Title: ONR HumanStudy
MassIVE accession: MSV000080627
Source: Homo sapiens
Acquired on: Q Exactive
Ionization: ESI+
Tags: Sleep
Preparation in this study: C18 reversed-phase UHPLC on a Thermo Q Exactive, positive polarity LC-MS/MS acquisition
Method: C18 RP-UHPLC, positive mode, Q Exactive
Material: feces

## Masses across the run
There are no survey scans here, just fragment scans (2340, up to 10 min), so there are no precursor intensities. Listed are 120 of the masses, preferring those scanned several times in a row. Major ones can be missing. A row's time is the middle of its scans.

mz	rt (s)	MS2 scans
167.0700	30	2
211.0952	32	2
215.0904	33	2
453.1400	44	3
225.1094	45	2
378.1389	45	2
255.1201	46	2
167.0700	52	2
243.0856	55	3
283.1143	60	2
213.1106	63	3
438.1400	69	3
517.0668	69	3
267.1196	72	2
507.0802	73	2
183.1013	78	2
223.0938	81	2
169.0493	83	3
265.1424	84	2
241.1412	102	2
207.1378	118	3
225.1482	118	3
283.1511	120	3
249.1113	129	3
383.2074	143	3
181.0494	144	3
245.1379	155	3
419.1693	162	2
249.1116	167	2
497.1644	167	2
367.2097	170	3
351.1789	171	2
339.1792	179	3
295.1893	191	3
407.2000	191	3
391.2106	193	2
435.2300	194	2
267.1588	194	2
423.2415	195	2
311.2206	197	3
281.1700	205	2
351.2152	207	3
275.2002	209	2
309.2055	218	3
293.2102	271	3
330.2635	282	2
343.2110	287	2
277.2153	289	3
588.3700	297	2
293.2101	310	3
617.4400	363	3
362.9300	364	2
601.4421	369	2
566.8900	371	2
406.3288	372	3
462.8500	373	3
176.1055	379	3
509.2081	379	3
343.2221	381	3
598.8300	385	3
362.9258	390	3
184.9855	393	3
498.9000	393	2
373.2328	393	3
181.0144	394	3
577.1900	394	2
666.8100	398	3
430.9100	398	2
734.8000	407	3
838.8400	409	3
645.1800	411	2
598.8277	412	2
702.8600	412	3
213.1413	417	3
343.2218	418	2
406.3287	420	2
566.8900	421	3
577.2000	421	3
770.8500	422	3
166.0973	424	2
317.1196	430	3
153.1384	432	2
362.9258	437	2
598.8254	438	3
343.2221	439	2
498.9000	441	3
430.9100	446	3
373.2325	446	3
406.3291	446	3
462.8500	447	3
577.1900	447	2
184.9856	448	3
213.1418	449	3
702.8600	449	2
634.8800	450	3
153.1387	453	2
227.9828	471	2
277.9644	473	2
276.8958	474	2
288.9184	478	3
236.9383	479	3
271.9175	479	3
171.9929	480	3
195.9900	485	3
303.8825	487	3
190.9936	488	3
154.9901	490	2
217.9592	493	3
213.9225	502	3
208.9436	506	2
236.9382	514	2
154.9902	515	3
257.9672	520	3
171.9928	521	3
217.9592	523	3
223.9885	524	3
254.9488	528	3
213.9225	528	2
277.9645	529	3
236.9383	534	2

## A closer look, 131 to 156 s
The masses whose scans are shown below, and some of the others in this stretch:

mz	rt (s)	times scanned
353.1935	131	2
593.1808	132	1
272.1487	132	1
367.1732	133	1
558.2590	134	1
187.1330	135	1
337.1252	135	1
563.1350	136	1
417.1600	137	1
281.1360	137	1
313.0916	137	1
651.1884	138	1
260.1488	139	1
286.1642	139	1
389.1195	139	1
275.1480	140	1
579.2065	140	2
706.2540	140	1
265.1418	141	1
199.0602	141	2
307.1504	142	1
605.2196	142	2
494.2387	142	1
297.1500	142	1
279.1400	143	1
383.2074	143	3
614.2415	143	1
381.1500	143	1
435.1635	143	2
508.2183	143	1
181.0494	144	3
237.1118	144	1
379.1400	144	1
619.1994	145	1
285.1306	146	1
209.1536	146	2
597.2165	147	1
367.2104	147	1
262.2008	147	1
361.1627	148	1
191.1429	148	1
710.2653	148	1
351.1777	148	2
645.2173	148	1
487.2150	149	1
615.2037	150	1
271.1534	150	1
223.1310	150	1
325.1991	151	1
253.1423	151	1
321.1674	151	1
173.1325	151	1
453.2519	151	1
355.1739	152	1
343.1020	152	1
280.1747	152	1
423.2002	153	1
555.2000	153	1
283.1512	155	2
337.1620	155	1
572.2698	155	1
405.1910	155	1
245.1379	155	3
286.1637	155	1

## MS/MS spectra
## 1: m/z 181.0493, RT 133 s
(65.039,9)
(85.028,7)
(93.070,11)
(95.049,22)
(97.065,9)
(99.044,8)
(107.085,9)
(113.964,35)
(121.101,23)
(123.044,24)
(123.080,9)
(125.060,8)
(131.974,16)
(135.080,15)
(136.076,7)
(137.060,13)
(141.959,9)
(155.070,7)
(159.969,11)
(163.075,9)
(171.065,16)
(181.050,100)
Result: Ion formula C9H9O4+; adduct and structure open. May be an in-source fragment.

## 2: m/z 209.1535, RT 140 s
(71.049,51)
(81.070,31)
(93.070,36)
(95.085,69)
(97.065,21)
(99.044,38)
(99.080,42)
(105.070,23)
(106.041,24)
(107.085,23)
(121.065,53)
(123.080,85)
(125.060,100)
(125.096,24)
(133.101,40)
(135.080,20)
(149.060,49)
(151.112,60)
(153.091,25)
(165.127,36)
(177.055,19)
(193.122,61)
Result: Ion C13H21O2+, likely [M+H]+ of C13H20O2; structure open.
Candidates for C13H20O2 [M+H]+, with the chance of each:
- CC(=O)C=CC12OC1(C)CCCC2(C)C: 0.40
- not listed: 0.60
Peaks:
- 193.122 C12H17O2+ (CH4 lost)
- 165.127 C11H17O+ (C2H4O lost)
- 153.091 C9H13O2+ (C4H8 lost)
- 151.112 C10H15O+ (C3H6O lost)
- 133.101 C10H13+ (C3H8O2 lost)
- 125.060 C7H9O2+ (C6H12 lost)
- 121.065 C8H9O+ (C5H12O lost)
- 107.085 C8H11+
- 105.070 C8H9+
- 99.080 C6H11O+
- 99.044 C5H7O2+
- 97.065 C6H9O+
- 95.085 C7H11+
- 93.070 C7H9+
- 81.070 C6H9+
- 71.049 C4H7O+

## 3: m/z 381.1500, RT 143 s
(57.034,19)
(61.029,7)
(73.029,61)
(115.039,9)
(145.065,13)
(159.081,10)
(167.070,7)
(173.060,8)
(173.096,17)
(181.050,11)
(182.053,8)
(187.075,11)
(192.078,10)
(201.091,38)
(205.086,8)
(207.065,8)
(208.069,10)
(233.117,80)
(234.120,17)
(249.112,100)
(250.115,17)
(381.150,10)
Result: Ion formula probably C19H25O8+. This ion alone may not settle the call.
Peaks:
- 381.150 precursor
- 249.112 C14H17O4+
- 233.117 C14H17O3+
- 207.065 C11H11O4+
- 205.086 C12H13O3+
- 201.091 C13H13O2+
- 187.075 C12H11O2+
- 181.050 C9H9O4+
- 173.096 C12H13O+
- 173.060 C11H9O2+
- 167.070 C9H11O3+
- 159.081 C11H11O+
- 145.065 C10H9O+
- 115.039 C5H7O3+
- 73.029 C3H5O2+
- 61.029 C2H5O2+
- 57.034 C3H5O+

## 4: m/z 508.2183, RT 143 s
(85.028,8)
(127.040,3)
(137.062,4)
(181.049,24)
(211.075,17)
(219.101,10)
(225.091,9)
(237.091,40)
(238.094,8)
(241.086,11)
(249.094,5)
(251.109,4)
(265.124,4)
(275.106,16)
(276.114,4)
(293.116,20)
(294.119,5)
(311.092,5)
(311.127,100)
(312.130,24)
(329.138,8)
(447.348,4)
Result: Ion C25H34NO10+, likely [M+NH4]+ of C25H30O10; structure open. Likely class: Diarylheptanoids.
Peaks:
- 329.138 C19H21O5+
- 311.127 C19H19O4+
- 275.106 C19H15O2+
- 265.124 C18H17O2+
- 241.086 C15H13O3+
- 237.091 C16H13O2+
- 225.091 C15H13O2+
- 219.101 C13H15O3+
- 211.075 C14H11O2+
- 181.049 C9H9O4+
- 85.028 C4H5O2+

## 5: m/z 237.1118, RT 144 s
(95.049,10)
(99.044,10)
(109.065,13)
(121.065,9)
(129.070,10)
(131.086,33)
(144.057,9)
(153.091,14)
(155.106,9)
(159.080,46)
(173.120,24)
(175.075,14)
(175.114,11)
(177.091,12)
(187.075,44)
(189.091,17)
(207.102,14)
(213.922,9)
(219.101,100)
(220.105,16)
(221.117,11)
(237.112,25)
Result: Ion C13H17O4+, likely [M+H]+ of C13H16O4; structure open.
Peaks:
- 237.112 precursor
- 219.101 C13H15O3+ (H2O lost)
- 207.102 C12H15O3+ (CH2O lost)
- 189.091 C12H13O2+ (CH4O2 lost)
- 187.075 C12H11O2+
- 177.091 C11H13O2+ (C2H4O2 lost)
- 175.075 C11H11O2+ (C2H6O2 lost)
- 159.080 C11H11O+ (C2H6O3 lost)
- 155.106 C9H15O2+ (C4H2O2 lost)
- 153.091 C9H13O2+ (C4H4O2 lost)
- 131.086 C10H11+
- 129.070 C10H9+
- 121.065 C8H9O+
- 109.065 C7H9O+
- 99.044 C5H7O2+
- 95.049 C6H7O+

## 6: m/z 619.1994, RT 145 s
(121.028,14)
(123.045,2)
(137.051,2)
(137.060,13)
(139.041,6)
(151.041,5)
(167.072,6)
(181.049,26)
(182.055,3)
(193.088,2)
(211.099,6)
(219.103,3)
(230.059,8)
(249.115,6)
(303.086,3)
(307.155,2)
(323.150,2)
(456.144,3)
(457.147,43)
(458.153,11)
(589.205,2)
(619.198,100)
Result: Ion C28H36NaO14+, likely [M+Na]+ of C28H36O14; structure open. This ion alone may not settle the call.
Peaks:
- 619.198 precursor
- 457.147 C22H26NaO9+
- 323.150 C17H23O6+
- 307.155 C17H23O5+
- 219.103 C13H15O3+
- 181.049 C9H9O4+
- 137.060 C8H9O2+
- 123.045 C7H7O2+
- 121.028 C7H5O2+

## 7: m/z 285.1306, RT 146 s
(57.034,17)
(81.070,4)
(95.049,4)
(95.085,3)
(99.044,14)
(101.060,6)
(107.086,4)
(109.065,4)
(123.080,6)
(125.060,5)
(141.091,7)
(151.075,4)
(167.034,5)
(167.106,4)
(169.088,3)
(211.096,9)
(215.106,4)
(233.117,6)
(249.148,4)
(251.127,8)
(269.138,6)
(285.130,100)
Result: Ion formula C14H21O6+; adduct and structure open. This ion alone may not settle the call.
Peaks:
- 285.130 precursor
- 211.096 C11H15O4+ (C3H6O2 lost)
- 167.106 C10H15O2+
- 167.034 C8H7O4+
- 151.075 C9H11O2+
- 141.091 C8H13O2+
- 125.060 C7H9O2+
- 109.065 C7H9O+
- 107.086 C8H11+
- 101.060 C5H9O2+
- 99.044 C5H7O2+
- 95.085 C7H11+
- 95.049 C6H7O+
- 81.070 C6H9+
- 57.034 C3H5O+

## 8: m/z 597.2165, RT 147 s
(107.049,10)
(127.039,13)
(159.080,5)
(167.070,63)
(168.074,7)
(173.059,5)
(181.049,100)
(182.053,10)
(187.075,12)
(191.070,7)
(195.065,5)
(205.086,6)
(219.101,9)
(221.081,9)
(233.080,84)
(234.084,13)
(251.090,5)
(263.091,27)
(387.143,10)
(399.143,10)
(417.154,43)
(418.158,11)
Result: Comes out with scan 6, and together they fit one molecule, C28H36O14, as [M+Na]+ there and [M+H]+ here. Tentatively COc1cc(C(=O)C2COC(c3cc(OC)c(OC4OC(CO)C(O)C(O)C4O)c(OC)c3)C2CO)cc(OC)c1O or a related isomer (C28H36O14, [M+H]+). Likely class: Lignan glycosides.
Peaks:
- 417.154 C22H25O8+
- 399.143 C22H23O7+
- 387.143 C21H23O7+
- 263.091 C14H15O5+
- 251.090 C13H15O5+
- 233.080 C13H13O4+
- 221.081 C12H13O4+
- 219.101 C13H15O3+
- 205.086 C12H13O3+
- 195.065 C10H11O4+
- 191.070 C11H11O3+
- 187.075 C12H11O2+
- 181.049 C9H9O4+
- 173.059 C11H9O2+
- 167.070 C9H11O3+
- 159.080 C11H11O+
- 127.039 C6H7O3+
- 107.049 C7H7O+

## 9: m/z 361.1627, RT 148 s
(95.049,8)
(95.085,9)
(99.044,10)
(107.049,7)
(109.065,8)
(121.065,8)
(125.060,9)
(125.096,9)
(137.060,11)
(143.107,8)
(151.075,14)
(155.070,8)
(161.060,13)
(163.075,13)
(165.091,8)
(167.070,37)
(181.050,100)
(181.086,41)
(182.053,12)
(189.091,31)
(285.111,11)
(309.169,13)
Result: Ion C20H25O6+, likely [M+H]+ of C20H24O6; structure open.
Peaks:
- 285.111 C17H17O4+ (C3H8O2 lost)
- 189.091 C12H13O2+
- 181.086 C10H13O3+
- 181.050 C9H9O4+
- 167.070 C9H11O3+
- 165.091 C10H13O2+
- 163.075 C10H11O2+
- 161.060 C10H9O2+
- 155.070 C8H11O3+
- 151.075 C9H11O2+
- 143.107 C8H15O2+
- 137.060 C8H9O2+
- 125.060 C7H9O2+
- 121.065 C8H9O+
- 109.065 C7H9O+
- 107.049 C7H7O+
- 99.044 C5H7O2+
- 95.085 C7H11+
- 95.049 C6H7O+

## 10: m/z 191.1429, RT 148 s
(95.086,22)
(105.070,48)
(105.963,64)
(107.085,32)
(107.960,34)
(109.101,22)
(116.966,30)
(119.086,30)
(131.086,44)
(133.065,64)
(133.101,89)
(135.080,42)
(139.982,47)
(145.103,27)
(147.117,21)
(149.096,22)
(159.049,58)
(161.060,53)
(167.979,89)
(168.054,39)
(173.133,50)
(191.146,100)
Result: Elutes with scan 2, and together they fit one molecule, C13H20O2, as [M+H]+ there and [M+H-H2O]+ here. From this scan alone: Precursor loses H2O to 173.133. Fragments with one fitting formula: 173.133 C13H17+, 147.117 C11H15+, 133.101 C10H13+, 131.086 C10H11+, 119.086 C9H11+, 109.101 C8H13+, 107.085 C8H11+, 105.070 C8H9+, 95.086 C7H11+.

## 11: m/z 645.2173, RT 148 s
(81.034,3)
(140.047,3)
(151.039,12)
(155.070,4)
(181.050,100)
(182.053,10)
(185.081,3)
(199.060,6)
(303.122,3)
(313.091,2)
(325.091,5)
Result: Ion formula probably C32H37O14+.
Peaks:
- 325.091 C15H17O8+
- 199.060 C9H11O5+
- 181.050 C9H9O4+
- 155.070 C8H11O3+
- 151.039 C8H7O3+

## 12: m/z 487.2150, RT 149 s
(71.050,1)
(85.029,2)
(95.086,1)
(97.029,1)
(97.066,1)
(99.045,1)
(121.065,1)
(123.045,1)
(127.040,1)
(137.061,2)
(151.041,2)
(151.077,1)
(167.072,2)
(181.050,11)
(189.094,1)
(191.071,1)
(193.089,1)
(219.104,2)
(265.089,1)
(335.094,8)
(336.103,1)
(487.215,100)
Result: Ion C21H36NaO11+, likely [M+Na]+ of C21H36O11; structure open. This scan alone may not settle the call.
Peaks:
- 487.215 precursor
- 191.071 C11H11O3+
- 181.050 C9H9O4+
- 123.045 C7H7O2+
- 121.065 C8H9O+
- 99.045 C5H7O2+
- 97.066 C6H9O+
- 97.029 C5H5O2+
- 95.086 C7H11+
- 85.029 C4H5O2+
- 71.050 C4H7O+

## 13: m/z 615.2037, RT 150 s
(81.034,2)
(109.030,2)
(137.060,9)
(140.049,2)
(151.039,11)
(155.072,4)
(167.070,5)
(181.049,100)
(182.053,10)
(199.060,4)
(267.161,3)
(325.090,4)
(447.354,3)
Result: Ion formula C31H35O13+; adduct and structure open. Likely class: Tannins.
Peaks:
- 325.090 C15H17O8+
- 199.060 C9H11O5+
- 181.049 C9H9O4+
- 167.070 C9H11O3+
- 151.039 C8H7O3+
- 137.060 C8H9O2+

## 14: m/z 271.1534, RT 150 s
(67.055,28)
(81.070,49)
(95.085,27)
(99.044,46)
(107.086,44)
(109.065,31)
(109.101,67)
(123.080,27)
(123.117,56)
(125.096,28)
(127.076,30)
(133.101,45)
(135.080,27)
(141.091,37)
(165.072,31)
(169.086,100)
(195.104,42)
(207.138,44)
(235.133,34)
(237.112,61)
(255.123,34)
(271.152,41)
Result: Ion C14H23O5+, likely [M+H]+ of C14H22O5; structure open.
Peaks:
- 271.152 precursor
- 255.123 C13H19O5+ (CH4 lost)
- 237.112 C13H17O4+
- 235.133 C14H19O3+ (2 H2O lost)
- 207.138 C13H19O2+ (CH2O2 + H2O lost)
- 169.086 C9H13O3+
- 141.091 C8H13O2+
- 133.101 C10H13+
- 127.076 C7H11O2+
- 123.117 C9H15+
- 109.101 C8H13+
- 109.065 C7H9O+
- 107.086 C8H11+
- 99.044 C5H7O2+
- 95.085 C7H11+
- 81.070 C6H9+
- 67.055 C5H7+

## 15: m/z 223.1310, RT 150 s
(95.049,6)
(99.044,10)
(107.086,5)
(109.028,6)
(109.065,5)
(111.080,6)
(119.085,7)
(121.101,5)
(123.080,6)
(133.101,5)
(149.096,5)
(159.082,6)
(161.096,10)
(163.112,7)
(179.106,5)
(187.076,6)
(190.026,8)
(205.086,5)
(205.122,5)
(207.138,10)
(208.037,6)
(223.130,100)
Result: Reads as inorganic or metal-containing ion. This scan alone may not settle the call.

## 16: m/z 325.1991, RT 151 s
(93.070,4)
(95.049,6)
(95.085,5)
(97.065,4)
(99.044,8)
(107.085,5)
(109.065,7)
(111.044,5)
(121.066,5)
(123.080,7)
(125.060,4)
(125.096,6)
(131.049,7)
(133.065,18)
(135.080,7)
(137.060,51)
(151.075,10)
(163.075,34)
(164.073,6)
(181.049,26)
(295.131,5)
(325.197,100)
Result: Fragments with one fitting formula: 107.085 C8H11+, 95.085 C7H11+, 93.070 C7H9+. Tentative formulas, best first: C18H29O5+ 0.44.

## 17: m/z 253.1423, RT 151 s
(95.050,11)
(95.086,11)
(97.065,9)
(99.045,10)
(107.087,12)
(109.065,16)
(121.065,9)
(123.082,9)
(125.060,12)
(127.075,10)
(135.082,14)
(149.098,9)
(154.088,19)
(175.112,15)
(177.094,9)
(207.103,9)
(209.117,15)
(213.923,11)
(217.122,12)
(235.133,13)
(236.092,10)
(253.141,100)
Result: Appears at about the same time as scan 14, and together they fit one molecule, C14H22O5, as [M+H]+ there and [M+H-H2O]+ here. So this ion is probably C14H21O4+.
Peaks:
- 253.141 precursor
- 235.133 C14H19O3+ (H2O lost)
- 217.122 C14H17O2+ (2 H2O lost)
- 209.117 C12H17O3+ (C2H4O lost)
- 207.103 C12H15O3+ (C2H6O lost)
- 175.112 C12H15O+ (C2H6O3 lost)
- 127.075 C7H11O2+
- 125.060 C7H9O2+
- 121.065 C8H9O+
- 109.065 C7H9O+
- 107.087 C8H11+
- 99.045 C5H7O2+
- 97.065 C6H9O+
- 95.086 C7H11+
- 95.050 C6H7O+

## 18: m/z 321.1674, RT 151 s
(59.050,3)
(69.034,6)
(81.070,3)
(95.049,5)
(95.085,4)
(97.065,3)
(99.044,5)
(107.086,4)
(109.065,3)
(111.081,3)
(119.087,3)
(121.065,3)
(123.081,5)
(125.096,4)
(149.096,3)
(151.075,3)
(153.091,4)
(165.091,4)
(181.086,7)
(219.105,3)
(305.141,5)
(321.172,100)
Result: Ion formula probably C18H25O5+. The call may need more than this one scan.
Peaks:
- 321.172 precursor
- 181.086 C10H13O3+
- 165.091 C10H13O2+
- 153.091 C9H13O2+
- 151.075 C9H11O2+
- 121.065 C8H9O+
- 119.087 C9H11+
- 111.081 C7H11O+
- 109.065 C7H9O+
- 107.086 C8H11+
- 99.044 C5H7O2+
- 97.065 C6H9O+
- 95.085 C7H11+
- 95.049 C6H7O+
- 81.070 C6H9+
- 69.034 C4H5O+
- 59.050 C3H7O+

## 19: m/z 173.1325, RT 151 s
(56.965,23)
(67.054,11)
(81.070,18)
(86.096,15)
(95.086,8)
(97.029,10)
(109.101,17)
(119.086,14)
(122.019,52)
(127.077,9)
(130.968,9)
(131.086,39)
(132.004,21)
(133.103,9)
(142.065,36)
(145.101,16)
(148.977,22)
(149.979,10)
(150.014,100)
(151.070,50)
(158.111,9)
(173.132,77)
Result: Precursor loses C2H4 to 145.101, C3H6 to 131.086. Fragments with one fitting formula: 145.101 C11H13+, 131.086 C10H11+, 119.086 C9H11+, 95.086 C7H11+, 81.070 C6H9+, 67.054 C5H7+.

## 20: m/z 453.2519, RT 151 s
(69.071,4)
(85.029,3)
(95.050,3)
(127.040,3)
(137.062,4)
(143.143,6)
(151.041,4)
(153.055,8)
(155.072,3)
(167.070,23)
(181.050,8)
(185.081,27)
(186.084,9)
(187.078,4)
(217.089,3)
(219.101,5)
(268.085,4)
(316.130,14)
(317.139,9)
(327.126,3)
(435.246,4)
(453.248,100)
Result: Fragments with one fitting formula: 85.029 C4H5O2+, 69.071 C5H9+.

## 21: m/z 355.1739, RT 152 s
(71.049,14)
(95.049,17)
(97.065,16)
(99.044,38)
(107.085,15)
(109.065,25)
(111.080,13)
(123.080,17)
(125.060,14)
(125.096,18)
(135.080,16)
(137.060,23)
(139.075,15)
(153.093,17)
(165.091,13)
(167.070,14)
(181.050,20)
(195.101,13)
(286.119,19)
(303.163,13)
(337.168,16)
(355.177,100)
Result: Fragments with one fitting formula: 107.085 C8H11+. Tentative formulas, best first: C18H27O7+ 0.37.

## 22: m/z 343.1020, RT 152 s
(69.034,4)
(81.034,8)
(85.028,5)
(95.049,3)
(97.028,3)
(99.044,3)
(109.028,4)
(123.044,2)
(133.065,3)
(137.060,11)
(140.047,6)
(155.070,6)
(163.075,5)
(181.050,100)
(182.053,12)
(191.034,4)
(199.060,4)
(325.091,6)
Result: Tentatively COc1cc(C(=O)OCC2OC(O)C(O)C(O)C2O)cc(OC)c1O or a related isomer (C15H20O10, [M+H-H2O]+).
Candidates for C15H20O10 [M+H-H2O]+, with the chance of each:
- COc1cc(C(=O)OCC2OC(O)C(O)C(O)C2O)cc(OC)c1O: 0.34
- Benzoic acid + 1O, 2MeO, O-Hex, COc1cc(C(=O)OC2OC(CO)C(O)C(O)C2O)cc(OC)c1O: 0.05
- not listed: 0.61
Peaks:
- 325.091 C15H17O8+ (H2O lost)
- 191.034 C10H7O4+
- 181.050 C9H9O4+
- 163.075 C10H11O2+
- 155.070 C8H11O3+
- 137.060 C8H9O2+
- 109.028 C6H5O2+
- 85.028 C4H5O2+
- 81.034 C5H5O+
- 69.034 C4H5O+

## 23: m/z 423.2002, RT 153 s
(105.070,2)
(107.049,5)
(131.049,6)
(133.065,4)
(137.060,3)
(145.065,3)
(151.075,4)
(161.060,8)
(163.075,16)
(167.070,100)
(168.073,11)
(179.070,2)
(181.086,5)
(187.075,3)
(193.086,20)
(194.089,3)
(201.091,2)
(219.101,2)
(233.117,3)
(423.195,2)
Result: Tentatively 5,5'-Dimethoxysecoisolariciresinol, COc1cc(CC(CO)C(CO)Cc2cc(OC)c(O)c(OC)c2)cc(OC)c1O (C22H30O8, [M+H]+). Likely class: Dibenzylbutane lignans.
Candidates for C22H30O8 [M+H]+, with the chance of each:
- 5,5'-Dimethoxysecoisolariciresinol, COc1cc(CC(CO)C(CO)Cc2cc(OC)c(O)c(OC)c2)cc(OC)c1O: 0.56
- COc1cc(CC(O)C(O)CC(O)CCc2cc(OC)c(O)c(OC)c2)ccc1O: 0.04
- not listed: 0.40
Peaks:
- 193.086 C11H13O3+
- 181.086 C10H13O3+
- 167.070 C9H11O3+
- 163.075 C10H11O2+
- 161.060 C10H9O2+
- 133.065 C9H9O+
- 131.049 C9H7O+
- 107.049 C7H7O+

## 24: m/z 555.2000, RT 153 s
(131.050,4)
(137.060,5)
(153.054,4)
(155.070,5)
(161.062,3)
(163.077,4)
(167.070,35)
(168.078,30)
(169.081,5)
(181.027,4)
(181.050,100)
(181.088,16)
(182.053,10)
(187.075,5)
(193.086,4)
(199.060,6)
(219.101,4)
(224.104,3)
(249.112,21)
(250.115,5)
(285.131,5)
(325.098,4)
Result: Tentative formulas, best first: C21H35N2O15+ 0.08.

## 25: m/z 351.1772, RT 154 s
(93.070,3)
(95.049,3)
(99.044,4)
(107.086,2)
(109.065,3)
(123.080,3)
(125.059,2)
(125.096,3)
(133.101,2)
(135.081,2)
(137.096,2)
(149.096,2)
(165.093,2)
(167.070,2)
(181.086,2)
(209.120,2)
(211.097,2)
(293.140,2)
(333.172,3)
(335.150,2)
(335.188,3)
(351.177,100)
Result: Ion C17H28NaO6+, likely [M+Na]+ of C17H28O6; structure open. This scan alone may not settle the call.
Peaks:
- 351.177 precursor
- 211.097 C11H15O4+
- 181.086 C10H13O3+
- 167.070 C9H11O3+
- 137.096 C9H13O+
- 133.101 C10H13+
- 125.059 C7H9O2+
- 109.065 C7H9O+
- 107.086 C8H11+
- 99.044 C5H7O2+
- 95.049 C6H7O+
- 93.070 C7H9+

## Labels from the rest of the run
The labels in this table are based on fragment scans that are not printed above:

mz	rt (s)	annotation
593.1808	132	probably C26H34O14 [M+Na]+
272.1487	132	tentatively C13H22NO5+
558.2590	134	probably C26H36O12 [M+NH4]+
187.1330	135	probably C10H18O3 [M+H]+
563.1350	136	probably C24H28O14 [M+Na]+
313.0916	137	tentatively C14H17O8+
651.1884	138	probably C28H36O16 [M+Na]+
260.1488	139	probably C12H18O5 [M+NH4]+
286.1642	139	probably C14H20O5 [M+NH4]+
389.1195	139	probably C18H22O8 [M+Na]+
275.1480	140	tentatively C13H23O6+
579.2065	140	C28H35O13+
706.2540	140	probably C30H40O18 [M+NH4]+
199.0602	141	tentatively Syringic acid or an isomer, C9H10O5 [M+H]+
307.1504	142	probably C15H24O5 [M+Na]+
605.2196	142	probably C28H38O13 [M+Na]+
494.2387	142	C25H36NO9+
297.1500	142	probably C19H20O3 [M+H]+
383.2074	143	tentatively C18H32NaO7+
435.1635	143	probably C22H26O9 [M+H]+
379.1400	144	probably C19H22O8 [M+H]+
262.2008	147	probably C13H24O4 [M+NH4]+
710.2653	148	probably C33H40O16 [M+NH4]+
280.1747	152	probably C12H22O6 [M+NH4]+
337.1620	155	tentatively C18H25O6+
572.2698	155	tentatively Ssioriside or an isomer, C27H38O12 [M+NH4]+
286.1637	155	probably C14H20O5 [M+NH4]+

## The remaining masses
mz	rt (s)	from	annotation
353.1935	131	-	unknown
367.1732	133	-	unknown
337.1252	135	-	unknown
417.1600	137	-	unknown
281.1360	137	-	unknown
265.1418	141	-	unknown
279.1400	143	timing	probably [M+H-H2O]+ of the molecule that gives 297.1500 (C19H20O3)
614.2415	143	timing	probably [M+NH4]+ of the molecule that gives 597.2165 (C28H36O14)
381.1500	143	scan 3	tentatively C19H25O8+
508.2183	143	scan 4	probably C25H30O10 [M+NH4]+
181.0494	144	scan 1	probably C9H9O4+
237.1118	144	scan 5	probably C13H16O4 [M+H]+
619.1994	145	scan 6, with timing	probably [M+Na]+ of the molecule that gives 597.2165 (C28H36O14)
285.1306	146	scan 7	probably C14H21O6+
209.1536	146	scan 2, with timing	probably [M+H-2H2O]+ of the molecule that gives 262.2008 (C13H24O4)
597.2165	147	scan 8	tentatively COc1cc(C(=O)C2COC(c3cc(OC)c(OC4OC(CO)C(O)C(O)C4O)c(OC)c3)C2CO)cc(OC)c1O or an isomer, C28H36O14 [M+H]+
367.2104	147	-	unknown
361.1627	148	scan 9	probably C20H24O6 [M+H]+
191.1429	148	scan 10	unknown
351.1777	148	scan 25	probably C17H28O6 [M+Na]+
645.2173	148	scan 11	tentatively C32H37O14+
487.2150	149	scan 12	probably C21H36O11 [M+Na]+
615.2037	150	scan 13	C31H35O13+
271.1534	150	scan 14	probably C14H22O5 [M+H]+
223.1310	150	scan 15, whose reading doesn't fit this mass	unknown
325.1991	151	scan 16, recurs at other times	unknown (perhaps background, or a peak's tail)
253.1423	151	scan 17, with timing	probably [M+H-H2O]+ of the molecule that gives 271.1534 (C14H22O5)
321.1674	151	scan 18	tentatively C18H25O5+
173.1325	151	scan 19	unknown
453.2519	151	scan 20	unknown
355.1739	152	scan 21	unknown
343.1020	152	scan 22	tentatively COc1cc(C(=O)OCC2OC(O)C(O)C(O)C2O)cc(OC)c1O or an isomer, C15H20O10 [M+H-H2O]+
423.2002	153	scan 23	tentatively 5,5'-Dimethoxysecoisolariciresinol, C22H30O8 [M+H]+
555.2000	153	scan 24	unknown
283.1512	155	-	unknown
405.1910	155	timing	probably [M+H-H2O]+ of the molecule that gives 423.2002 (tentatively 5,5'-Dimethoxysecoisolariciresinol)
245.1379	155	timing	probably [M+H-H2O]+ of the molecule that gives 280.1747 (C12H22O6)

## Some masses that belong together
- At 142 s, 2 masses probably come from one molecule, C19H20O3: 297.1500 [M+H]+ and 279.1400 [M+H-H2O]+.
- At 147 s, 3 masses probably come from one molecule, tentatively COc1cc(C(=O)C2COC(c3cc(OC)c(OC4OC(CO)C(O)C(O)C4O)c(OC)c3)C2CO)cc(OC)c1O or an isomer (C28H36O14): 597.2165 [M+H]+, 619.1994 [M+Na]+ and 614.2415 [M+NH4]+.
- At 147 s, 2 masses probably come from one molecule, C13H24O4: 262.2008 [M+NH4]+ and 209.1536 [M+H-2H2O]+.
- At 150 s, 2 masses probably come from one molecule, C14H22O5: 271.1534 [M+H]+ and 253.1423 [M+H-H2O]+.
- At 152 s, 2 masses probably come from one molecule, C12H22O6: 280.1747 [M+NH4]+ and 245.1379 [M+H-H2O]+.
- At 153 s, 2 masses probably come from one molecule, tentatively 5,5'-Dimethoxysecoisolariciresinol (C22H30O8): 423.2002 [M+H]+ and 405.1910 [M+H-H2O]+.